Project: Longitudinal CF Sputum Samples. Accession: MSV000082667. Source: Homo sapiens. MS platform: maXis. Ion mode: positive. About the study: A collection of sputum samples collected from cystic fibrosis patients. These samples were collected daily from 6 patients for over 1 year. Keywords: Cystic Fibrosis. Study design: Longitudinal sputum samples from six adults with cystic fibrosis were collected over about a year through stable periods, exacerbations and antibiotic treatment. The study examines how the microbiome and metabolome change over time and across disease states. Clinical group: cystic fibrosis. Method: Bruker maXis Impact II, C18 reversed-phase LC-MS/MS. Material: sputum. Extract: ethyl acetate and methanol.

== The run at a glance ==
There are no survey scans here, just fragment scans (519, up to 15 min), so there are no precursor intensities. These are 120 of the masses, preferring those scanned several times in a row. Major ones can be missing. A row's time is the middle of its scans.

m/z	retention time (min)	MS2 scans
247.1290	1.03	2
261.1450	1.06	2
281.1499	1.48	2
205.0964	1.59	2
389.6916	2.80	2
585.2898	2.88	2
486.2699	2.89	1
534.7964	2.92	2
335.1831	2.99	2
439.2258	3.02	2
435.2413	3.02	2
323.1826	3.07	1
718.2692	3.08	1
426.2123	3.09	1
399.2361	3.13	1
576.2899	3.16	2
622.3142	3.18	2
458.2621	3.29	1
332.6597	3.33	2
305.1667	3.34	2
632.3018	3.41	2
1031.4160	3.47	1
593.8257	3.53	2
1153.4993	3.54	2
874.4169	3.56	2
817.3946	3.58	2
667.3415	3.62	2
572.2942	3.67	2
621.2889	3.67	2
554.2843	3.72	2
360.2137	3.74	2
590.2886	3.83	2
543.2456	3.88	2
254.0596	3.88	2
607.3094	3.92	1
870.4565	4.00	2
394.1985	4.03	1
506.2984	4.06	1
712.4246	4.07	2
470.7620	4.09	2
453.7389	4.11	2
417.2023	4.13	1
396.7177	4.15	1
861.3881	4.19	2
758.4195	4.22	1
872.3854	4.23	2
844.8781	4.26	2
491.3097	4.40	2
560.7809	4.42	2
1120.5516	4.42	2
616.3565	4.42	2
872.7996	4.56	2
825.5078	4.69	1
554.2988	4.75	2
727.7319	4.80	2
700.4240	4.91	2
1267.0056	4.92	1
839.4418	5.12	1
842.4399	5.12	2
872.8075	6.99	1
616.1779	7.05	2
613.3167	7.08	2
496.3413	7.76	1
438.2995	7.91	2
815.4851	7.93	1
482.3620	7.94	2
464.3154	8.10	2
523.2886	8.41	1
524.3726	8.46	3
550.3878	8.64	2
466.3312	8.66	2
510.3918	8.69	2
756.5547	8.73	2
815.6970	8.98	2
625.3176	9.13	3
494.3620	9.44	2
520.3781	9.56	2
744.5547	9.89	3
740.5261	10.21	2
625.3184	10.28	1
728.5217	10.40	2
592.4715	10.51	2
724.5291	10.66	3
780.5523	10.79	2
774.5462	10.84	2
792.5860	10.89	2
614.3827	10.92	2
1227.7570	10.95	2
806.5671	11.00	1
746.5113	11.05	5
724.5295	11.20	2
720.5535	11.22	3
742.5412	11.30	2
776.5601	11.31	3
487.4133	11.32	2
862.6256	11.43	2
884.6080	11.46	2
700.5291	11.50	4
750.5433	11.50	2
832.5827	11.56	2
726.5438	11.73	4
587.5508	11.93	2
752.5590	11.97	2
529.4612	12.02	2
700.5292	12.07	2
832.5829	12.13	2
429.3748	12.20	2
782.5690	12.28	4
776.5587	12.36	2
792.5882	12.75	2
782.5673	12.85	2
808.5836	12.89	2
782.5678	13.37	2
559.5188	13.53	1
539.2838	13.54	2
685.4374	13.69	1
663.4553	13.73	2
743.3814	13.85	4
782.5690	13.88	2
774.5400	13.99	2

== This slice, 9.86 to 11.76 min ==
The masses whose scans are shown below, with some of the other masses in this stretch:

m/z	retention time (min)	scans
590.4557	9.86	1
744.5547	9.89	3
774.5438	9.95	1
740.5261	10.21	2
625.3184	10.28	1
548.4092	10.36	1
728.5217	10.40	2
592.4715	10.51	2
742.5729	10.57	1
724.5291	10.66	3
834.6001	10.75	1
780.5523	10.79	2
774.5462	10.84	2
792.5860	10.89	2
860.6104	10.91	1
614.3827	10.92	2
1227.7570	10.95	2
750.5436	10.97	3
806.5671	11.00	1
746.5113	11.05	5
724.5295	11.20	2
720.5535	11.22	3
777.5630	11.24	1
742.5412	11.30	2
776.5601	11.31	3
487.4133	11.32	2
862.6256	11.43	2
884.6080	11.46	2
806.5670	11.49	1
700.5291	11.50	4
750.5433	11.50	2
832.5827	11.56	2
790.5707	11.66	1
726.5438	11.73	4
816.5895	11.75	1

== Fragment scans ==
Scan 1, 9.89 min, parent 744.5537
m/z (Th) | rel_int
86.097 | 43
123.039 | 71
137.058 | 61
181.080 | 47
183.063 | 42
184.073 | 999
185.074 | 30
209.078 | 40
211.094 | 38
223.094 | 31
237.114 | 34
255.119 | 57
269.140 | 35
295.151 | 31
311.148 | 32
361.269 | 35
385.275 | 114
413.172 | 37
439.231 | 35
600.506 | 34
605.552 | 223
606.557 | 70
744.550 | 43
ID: Tentative composition C41H79NO8P+. Confidence 0.76.
Fragment ions: m/z 86.097 C5H12N+ | m/z 183.063 C9H11O4+ | m/z 184.073 C5H15NO4P+ | m/z 605.552 C39H73O4+ | m/z 744.550 C41H79NO8P+ (precursor)

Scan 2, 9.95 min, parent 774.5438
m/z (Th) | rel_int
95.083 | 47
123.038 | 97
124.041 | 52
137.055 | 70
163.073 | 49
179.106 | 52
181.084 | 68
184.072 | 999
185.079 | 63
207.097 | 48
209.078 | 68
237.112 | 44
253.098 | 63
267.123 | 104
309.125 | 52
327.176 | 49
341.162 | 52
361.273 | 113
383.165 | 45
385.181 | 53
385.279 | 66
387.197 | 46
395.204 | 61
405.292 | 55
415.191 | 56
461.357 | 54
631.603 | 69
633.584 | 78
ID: Tentative composition C45H77NO7P+. Confidence 0.59.
Fragment ions: m/z 179.106 C11H15O2+ | m/z 181.084 C10H13O3+ | m/z 184.072 C5H15NO4P+ | m/z 185.079 C9H13O4+ | m/z 237.112 C13H17O4+ | m/z 253.098 C13H18O3P+ | m/z 327.176 C24H23O+ | m/z 361.273 C23H37O3+ | m/z 385.181 C26H25O3+

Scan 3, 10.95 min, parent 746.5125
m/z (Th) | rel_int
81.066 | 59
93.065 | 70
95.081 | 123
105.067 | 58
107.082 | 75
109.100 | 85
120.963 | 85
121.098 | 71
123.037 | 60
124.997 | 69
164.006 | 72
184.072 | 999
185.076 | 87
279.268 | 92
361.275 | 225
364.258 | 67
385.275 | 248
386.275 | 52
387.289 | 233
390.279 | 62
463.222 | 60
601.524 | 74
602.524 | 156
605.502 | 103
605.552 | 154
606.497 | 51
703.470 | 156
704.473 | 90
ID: Tentative composition C43H73NO7P+. Confidence 0.66.
Fragment ions: m/z 109.100 C8H13+ | m/z 184.072 C5H15NO4P+ | m/z 279.268 C19H35O+ | m/z 364.258 C18H39NO4P+ | m/z 387.289 C25H39O3+ | m/z 463.222 C25H36O6P+ | m/z 602.524 C42H68NO+ | m/z 605.502 C38H70O3P+ | m/z 606.497 C37H69NO3P+ | m/z 703.470 C41H68O7P+ (loss of C2H5N)

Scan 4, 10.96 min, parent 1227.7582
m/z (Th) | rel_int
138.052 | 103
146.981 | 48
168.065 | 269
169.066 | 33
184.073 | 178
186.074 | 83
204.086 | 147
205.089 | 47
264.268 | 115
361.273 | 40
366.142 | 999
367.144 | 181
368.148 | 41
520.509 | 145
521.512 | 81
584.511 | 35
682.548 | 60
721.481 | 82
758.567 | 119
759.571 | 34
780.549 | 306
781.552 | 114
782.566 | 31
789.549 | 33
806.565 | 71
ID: [M+H]+ of C60H110N2O23; a weak lead is CCCCCCCCCCCCCC=CC(O)C(COC1OC(CO)C(OC2OC(CO)C(OC3OC(CO)C(O)C(O)C3NC(C)=O)C(OC3OC(CO)C(O)C(O)C3O)C2O)C(O)C1O)NC(=O)CCCCCCCCCCCCCCC or something close to it. Confidence 0.51.
Fragment ions: m/z 168.065 C8H10NO3+ | m/z 204.086 C8H14NO5+ | m/z 264.268 C18H34N+ | m/z 361.273 C23H37O3+ | m/z 780.549 C40H78NO13+ | m/z 806.565 C42H80NO13+

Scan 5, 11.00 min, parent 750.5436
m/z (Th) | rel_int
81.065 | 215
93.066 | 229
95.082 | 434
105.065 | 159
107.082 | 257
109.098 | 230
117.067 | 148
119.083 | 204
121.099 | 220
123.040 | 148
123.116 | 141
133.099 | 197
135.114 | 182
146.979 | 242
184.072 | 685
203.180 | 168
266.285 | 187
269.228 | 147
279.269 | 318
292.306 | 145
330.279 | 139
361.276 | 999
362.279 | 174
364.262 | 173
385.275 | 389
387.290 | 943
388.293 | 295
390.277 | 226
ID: Composition C43H77NO7P+; not identified further. Confidence 1.00. Likely class: Glycerophospholipids.
Fragment ions: m/z 123.116 C9H15+ | m/z 184.072 C5H15NO4P+ | m/z 203.180 C15H23+ | m/z 266.285 C18H36N+ | m/z 279.269 C19H35O+ | m/z 330.279 C22H36NO+ | m/z 385.275 C25H37O3+ | m/z 387.290 C25H39O3+

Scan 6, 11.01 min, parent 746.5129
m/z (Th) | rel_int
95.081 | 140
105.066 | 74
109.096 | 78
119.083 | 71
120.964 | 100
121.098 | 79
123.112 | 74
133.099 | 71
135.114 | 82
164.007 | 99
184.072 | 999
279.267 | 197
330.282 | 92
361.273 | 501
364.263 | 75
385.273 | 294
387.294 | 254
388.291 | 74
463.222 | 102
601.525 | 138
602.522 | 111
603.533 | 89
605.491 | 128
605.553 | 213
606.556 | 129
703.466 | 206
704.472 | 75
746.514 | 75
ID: Tentative composition C43H73NO7P+. Confidence 0.76.
Fragment ions: m/z 184.072 C5H15NO4P+ | m/z 279.267 C19H35O+ | m/z 361.273 C23H37O3+ | m/z 463.222 C25H36O6P+ | m/z 603.533 C39H71O4+ | m/z 605.491 C41H65O3+ | m/z 606.556 C42H72NO+ | m/z 703.466 C41H68O7P+ (loss of C2H5N) | m/z 746.514 C43H73NO7P+ (precursor)

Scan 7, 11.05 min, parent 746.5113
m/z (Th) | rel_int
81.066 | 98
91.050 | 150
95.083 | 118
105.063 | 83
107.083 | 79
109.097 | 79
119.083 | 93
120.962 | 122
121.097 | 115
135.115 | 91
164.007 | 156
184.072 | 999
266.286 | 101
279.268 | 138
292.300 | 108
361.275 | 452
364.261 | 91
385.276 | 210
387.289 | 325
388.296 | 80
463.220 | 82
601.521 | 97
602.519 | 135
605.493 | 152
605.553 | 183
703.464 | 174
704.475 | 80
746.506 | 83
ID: Tentative composition C41H74NNaO7P+. Confidence 0.59.
Fragment ions: m/z 164.007 C2H8NNaO4P+ | m/z 266.286 C18H36N+ | m/z 279.268 C19H35O+ | m/z 292.300 C20H38N+ | m/z 463.220 C23H37NaO6P+ | m/z 601.521 C39H69O4+ | m/z 605.553 C39H73O4+ | m/z 703.464 C39H69NaO7P+ (loss of C2H5N) | m/z 746.506 C41H74NNaO7P+ (precursor)

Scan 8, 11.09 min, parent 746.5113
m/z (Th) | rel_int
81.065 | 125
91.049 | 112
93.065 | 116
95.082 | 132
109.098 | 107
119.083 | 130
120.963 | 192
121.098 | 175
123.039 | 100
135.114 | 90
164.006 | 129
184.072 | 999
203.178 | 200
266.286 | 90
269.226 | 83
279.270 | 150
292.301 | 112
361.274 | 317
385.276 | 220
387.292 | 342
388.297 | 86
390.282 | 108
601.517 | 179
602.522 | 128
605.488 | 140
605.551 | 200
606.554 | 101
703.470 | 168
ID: Tentative composition C43H73NO7P+. Confidence 0.76.
Fragment ions: m/z 184.072 C5H15NO4P+ | m/z 203.178 C15H23+ | m/z 269.226 C20H29+ | m/z 279.270 C19H35O+ | m/z 292.301 C20H38N+ | m/z 361.274 C23H37O3+ | m/z 601.517 C39H69O4+ | m/z 606.554 C42H72NO+ | m/z 703.470 C41H68O7P+ (loss of C2H5N)

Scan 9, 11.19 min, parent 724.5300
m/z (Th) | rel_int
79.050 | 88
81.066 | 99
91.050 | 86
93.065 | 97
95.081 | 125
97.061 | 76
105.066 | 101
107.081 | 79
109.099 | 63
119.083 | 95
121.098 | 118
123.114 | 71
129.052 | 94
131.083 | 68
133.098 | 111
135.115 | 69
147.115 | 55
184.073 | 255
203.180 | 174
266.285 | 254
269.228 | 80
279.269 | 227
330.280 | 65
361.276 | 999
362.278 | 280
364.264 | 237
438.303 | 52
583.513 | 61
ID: Composition C41H75NO7P+; not identified further. Confidence 0.99.
Fragment ions: m/z 135.115 C10H15+ | m/z 147.115 C11H15+ | m/z 184.073 C5H15NO4P+ | m/z 203.180 C15H23+ | m/z 266.285 C18H36N+ | m/z 269.228 C20H29+ | m/z 279.269 C19H35O+ | m/z 330.280 C22H36NO+ | m/z 364.264 C25H34NO+

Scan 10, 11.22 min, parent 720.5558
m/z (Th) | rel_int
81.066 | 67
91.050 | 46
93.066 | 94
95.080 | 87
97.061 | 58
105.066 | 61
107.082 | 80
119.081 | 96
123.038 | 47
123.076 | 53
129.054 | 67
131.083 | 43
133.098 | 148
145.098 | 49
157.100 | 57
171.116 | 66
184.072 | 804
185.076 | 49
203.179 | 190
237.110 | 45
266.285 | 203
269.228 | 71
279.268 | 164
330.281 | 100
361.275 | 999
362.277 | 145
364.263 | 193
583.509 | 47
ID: [M+H]+ of PC 31:0, C39H78NO8P (rule-based lipid annotation). Sum composition; the individual chains are not resolved.
Fragment ions: m/z 129.054 C6H9O3+ | m/z 157.100 C12H13+ | m/z 171.116 C13H15+ | m/z 184.072 C5H15NO4P+ | m/z 203.179 C15H23+ | m/z 237.110 C13H17O4+ | m/z 266.285 C18H36N+ | m/z 269.228 C20H29+ | m/z 279.268 C19H35O+ | m/z 361.275 C23H37O3+

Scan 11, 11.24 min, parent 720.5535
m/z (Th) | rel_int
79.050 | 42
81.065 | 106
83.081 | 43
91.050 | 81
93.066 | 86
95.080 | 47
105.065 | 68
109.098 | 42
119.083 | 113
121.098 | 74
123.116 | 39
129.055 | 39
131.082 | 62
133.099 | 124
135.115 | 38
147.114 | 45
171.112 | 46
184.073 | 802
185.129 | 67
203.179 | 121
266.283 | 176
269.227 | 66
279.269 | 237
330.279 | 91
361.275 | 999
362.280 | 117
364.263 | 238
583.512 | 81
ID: phosphatidylcholine; PC 31:0; C39H78NO8P; [M+H]+.
Fragment ions: m/z 184.073 C5H15NO4P+ | m/z 203.179 C15H23+ | m/z 266.283 C18H36N+ | m/z 269.227 C20H29+ | m/z 279.269 C19H35O+ | m/z 330.279 C22H36NO+ | m/z 361.275 C23H37O3+

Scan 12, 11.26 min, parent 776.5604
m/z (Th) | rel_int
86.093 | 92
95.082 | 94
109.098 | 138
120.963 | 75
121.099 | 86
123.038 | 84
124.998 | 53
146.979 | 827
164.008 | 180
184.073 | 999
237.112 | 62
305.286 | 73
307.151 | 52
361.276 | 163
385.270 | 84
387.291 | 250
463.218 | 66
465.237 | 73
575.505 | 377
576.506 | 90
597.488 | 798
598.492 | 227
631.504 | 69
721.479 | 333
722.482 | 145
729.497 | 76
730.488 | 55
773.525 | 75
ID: Tentative composition C45H79NO7P+. Confidence 0.53.
Fragment ions: m/z 184.073 C5H15NO4P+ | m/z 237.112 C13H17O4+ | m/z 305.286 C21H37O+ | m/z 465.237 C25H38O6P+ | m/z 575.505 C37H67O4+

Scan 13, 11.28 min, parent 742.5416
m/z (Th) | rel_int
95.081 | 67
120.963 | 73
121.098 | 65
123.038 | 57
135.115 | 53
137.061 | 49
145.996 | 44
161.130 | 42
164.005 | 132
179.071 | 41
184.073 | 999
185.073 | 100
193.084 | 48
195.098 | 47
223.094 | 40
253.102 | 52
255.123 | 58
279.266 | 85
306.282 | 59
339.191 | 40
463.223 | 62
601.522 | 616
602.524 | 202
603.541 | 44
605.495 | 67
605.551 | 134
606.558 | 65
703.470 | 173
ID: Comes out with scan 10, and the two masses fit one molecule, C39H78NO8P, as [M+H]+ there and [M+Na]+ here. From this scan alone: Composition C41H77NO8P+; not identified further. Confidence 0.99.
Fragment ions: m/z 135.115 C10H15+ | m/z 137.061 C8H9O2+ | m/z 179.071 C10H11O3+ | m/z 184.073 C5H15NO4P+ | m/z 193.084 C11H13O3+ | m/z 253.102 C20H13+ | m/z 255.123 C13H19O5+ | m/z 279.266 C19H35O+ | m/z 339.191 C15H32O6P+ | m/z 601.522 C39H69O4+ | m/z 605.551 C39H73O4+

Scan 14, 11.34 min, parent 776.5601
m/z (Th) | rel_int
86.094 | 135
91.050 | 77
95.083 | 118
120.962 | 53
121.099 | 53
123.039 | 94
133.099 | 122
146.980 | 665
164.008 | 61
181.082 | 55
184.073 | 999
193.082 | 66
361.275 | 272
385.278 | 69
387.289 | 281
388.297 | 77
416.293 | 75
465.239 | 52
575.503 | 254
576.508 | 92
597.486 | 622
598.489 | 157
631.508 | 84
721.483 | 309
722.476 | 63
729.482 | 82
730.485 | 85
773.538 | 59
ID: Tentative composition C45H79NO7P+. Confidence 0.53.
Fragment ions: m/z 184.073 C5H15NO4P+ | m/z 387.289 C25H39O3+ | m/z 465.239 C25H38O6P+ | m/z 575.503 C37H67O4+

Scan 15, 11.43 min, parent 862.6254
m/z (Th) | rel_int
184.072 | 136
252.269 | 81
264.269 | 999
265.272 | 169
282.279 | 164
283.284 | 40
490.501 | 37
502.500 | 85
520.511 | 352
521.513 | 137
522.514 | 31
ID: C46H87NO13, seen as [M+H]+: Hex2Cer 18:1;O2/16:0.
Fragment ions: m/z 252.269 C17H34N+ | m/z 264.269 C18H34N+ | m/z 282.279 C18H36NO+ | m/z 490.501 C33H64NO+ | m/z 502.500 C34H64NO+ | m/z 520.511 C34H66NO2+

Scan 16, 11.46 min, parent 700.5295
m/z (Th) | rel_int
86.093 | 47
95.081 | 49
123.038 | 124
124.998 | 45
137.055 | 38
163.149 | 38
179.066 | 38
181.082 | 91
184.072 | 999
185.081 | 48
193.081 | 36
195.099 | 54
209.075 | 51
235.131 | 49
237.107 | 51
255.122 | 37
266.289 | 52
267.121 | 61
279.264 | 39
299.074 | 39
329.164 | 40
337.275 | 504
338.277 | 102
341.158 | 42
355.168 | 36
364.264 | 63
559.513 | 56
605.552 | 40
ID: Tentative composition C39H75NO7P+. Confidence 0.56.
Fragment ions: m/z 124.998 C2H6O4P+ | m/z 184.072 C5H15NO4P+ | m/z 185.081 C9H13O4+ | m/z 195.099 C11H15O3+ | m/z 235.131 C14H19O3+ | m/z 337.275 C21H37O3+ | m/z 364.264 C25H34NO+

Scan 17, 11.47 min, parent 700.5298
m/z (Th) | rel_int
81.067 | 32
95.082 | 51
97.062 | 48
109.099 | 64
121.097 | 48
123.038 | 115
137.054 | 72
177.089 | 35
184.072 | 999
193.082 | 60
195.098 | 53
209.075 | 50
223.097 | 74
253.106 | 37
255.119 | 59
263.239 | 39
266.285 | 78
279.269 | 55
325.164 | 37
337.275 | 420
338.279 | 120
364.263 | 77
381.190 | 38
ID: Tentative composition C39H75NO7P+. Confidence 0.59. Likely class: Glycerophospholipids.
Fragment ions: m/z 184.072 C5H15NO4P+ | m/z 223.097 C12H15O4+ | m/z 266.285 C18H36N+ | m/z 279.269 C19H35O+ | m/z 337.275 C21H37O3+

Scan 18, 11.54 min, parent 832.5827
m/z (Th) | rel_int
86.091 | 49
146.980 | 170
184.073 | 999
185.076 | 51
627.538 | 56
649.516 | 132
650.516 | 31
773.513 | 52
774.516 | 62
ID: Tentative composition C46H84NNaO8P+. Confidence 0.61.
Fragment ions: m/z 146.980 C2H5NaO4P+ | m/z 773.513 C43H75NaO8P+ (loss of C3H9N)

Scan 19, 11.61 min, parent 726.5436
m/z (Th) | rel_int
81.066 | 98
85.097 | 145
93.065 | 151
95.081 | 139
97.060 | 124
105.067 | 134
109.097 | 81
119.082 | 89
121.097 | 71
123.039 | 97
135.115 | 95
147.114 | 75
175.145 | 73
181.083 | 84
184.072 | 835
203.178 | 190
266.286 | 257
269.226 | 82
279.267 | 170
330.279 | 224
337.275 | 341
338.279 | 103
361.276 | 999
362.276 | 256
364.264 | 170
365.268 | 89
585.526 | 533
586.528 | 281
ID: Tentative composition C41H77NO7P+. Confidence 0.77.
Fragment ions: m/z 184.072 C5H15NO4P+ | m/z 203.178 C15H23+ | m/z 266.286 C18H36N+ | m/z 269.226 C20H29+ | m/z 279.267 C19H35O+ | m/z 330.279 C22H36NO+ | m/z 337.275 C21H37O3+ | m/z 364.264 C25H34NO+ | m/z 365.268 C22H37O4+ | m/z 585.526 C39H69O3+ | m/z 586.528 C35H73NO3P+

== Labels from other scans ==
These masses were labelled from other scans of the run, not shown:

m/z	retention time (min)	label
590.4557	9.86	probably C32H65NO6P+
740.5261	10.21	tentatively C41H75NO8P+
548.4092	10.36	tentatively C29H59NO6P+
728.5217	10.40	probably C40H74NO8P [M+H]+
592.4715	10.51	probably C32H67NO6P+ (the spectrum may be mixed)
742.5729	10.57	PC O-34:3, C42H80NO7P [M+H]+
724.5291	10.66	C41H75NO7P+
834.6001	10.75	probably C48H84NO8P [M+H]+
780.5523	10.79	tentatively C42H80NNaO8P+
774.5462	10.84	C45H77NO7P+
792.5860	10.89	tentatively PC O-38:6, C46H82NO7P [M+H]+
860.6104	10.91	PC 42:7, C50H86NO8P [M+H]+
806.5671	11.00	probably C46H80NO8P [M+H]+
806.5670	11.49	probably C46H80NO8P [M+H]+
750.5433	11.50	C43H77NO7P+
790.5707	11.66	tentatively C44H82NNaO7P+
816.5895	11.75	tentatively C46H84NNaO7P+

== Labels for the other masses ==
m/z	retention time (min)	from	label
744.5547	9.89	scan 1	tentatively C41H79NO8P+
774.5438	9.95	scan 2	tentatively C45H77NO7P+
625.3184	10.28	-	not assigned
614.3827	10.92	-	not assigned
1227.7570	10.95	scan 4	tentatively CCCCCCCCCCCCCC=CC(O)C(COC1OC(CO)C(OC2OC(CO)C(OC3OC(CO)C(O)C(O)C3NC(C)=O)C(OC3OC(CO)C(O)C(O)C3O)C2O)C(O)C1O)NC(=O)CCCCCCCCCCCCCCC or an isomer, C60H110N2O23 [M+H]+
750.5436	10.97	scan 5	C43H77NO7P+
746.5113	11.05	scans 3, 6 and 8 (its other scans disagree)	tentatively C43H73NO7P+
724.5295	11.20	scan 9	C41H75NO7P+
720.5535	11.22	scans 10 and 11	PC 31:0, C39H78NO8P [M+H]+
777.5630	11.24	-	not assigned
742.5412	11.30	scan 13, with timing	C41H77NO8P+, though it may just be [M+Na]+ of the molecule that gives 720.5535 (PC 31:0)
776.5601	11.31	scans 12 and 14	tentatively C45H79NO7P+
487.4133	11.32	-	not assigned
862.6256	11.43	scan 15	putatively Hex2Cer 18:1;O2/16:0, C46H87NO13 [M+H]+
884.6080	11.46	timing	probably [M+Na]+ of the molecule that gives 862.6256 (putatively Hex2Cer 18:1;O2/16:0)
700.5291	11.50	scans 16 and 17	tentatively C39H75NO7P+
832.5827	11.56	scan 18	tentatively C46H84NNaO8P+
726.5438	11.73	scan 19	tentatively C41H77NO7P+

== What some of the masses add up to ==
- At 11.43 min, 2 masses probably come from one molecule, putatively Hex2Cer 18:1;O2/16:0 (C46H87NO13): 862.6256 [M+H]+ and 884.6080 [M+Na]+.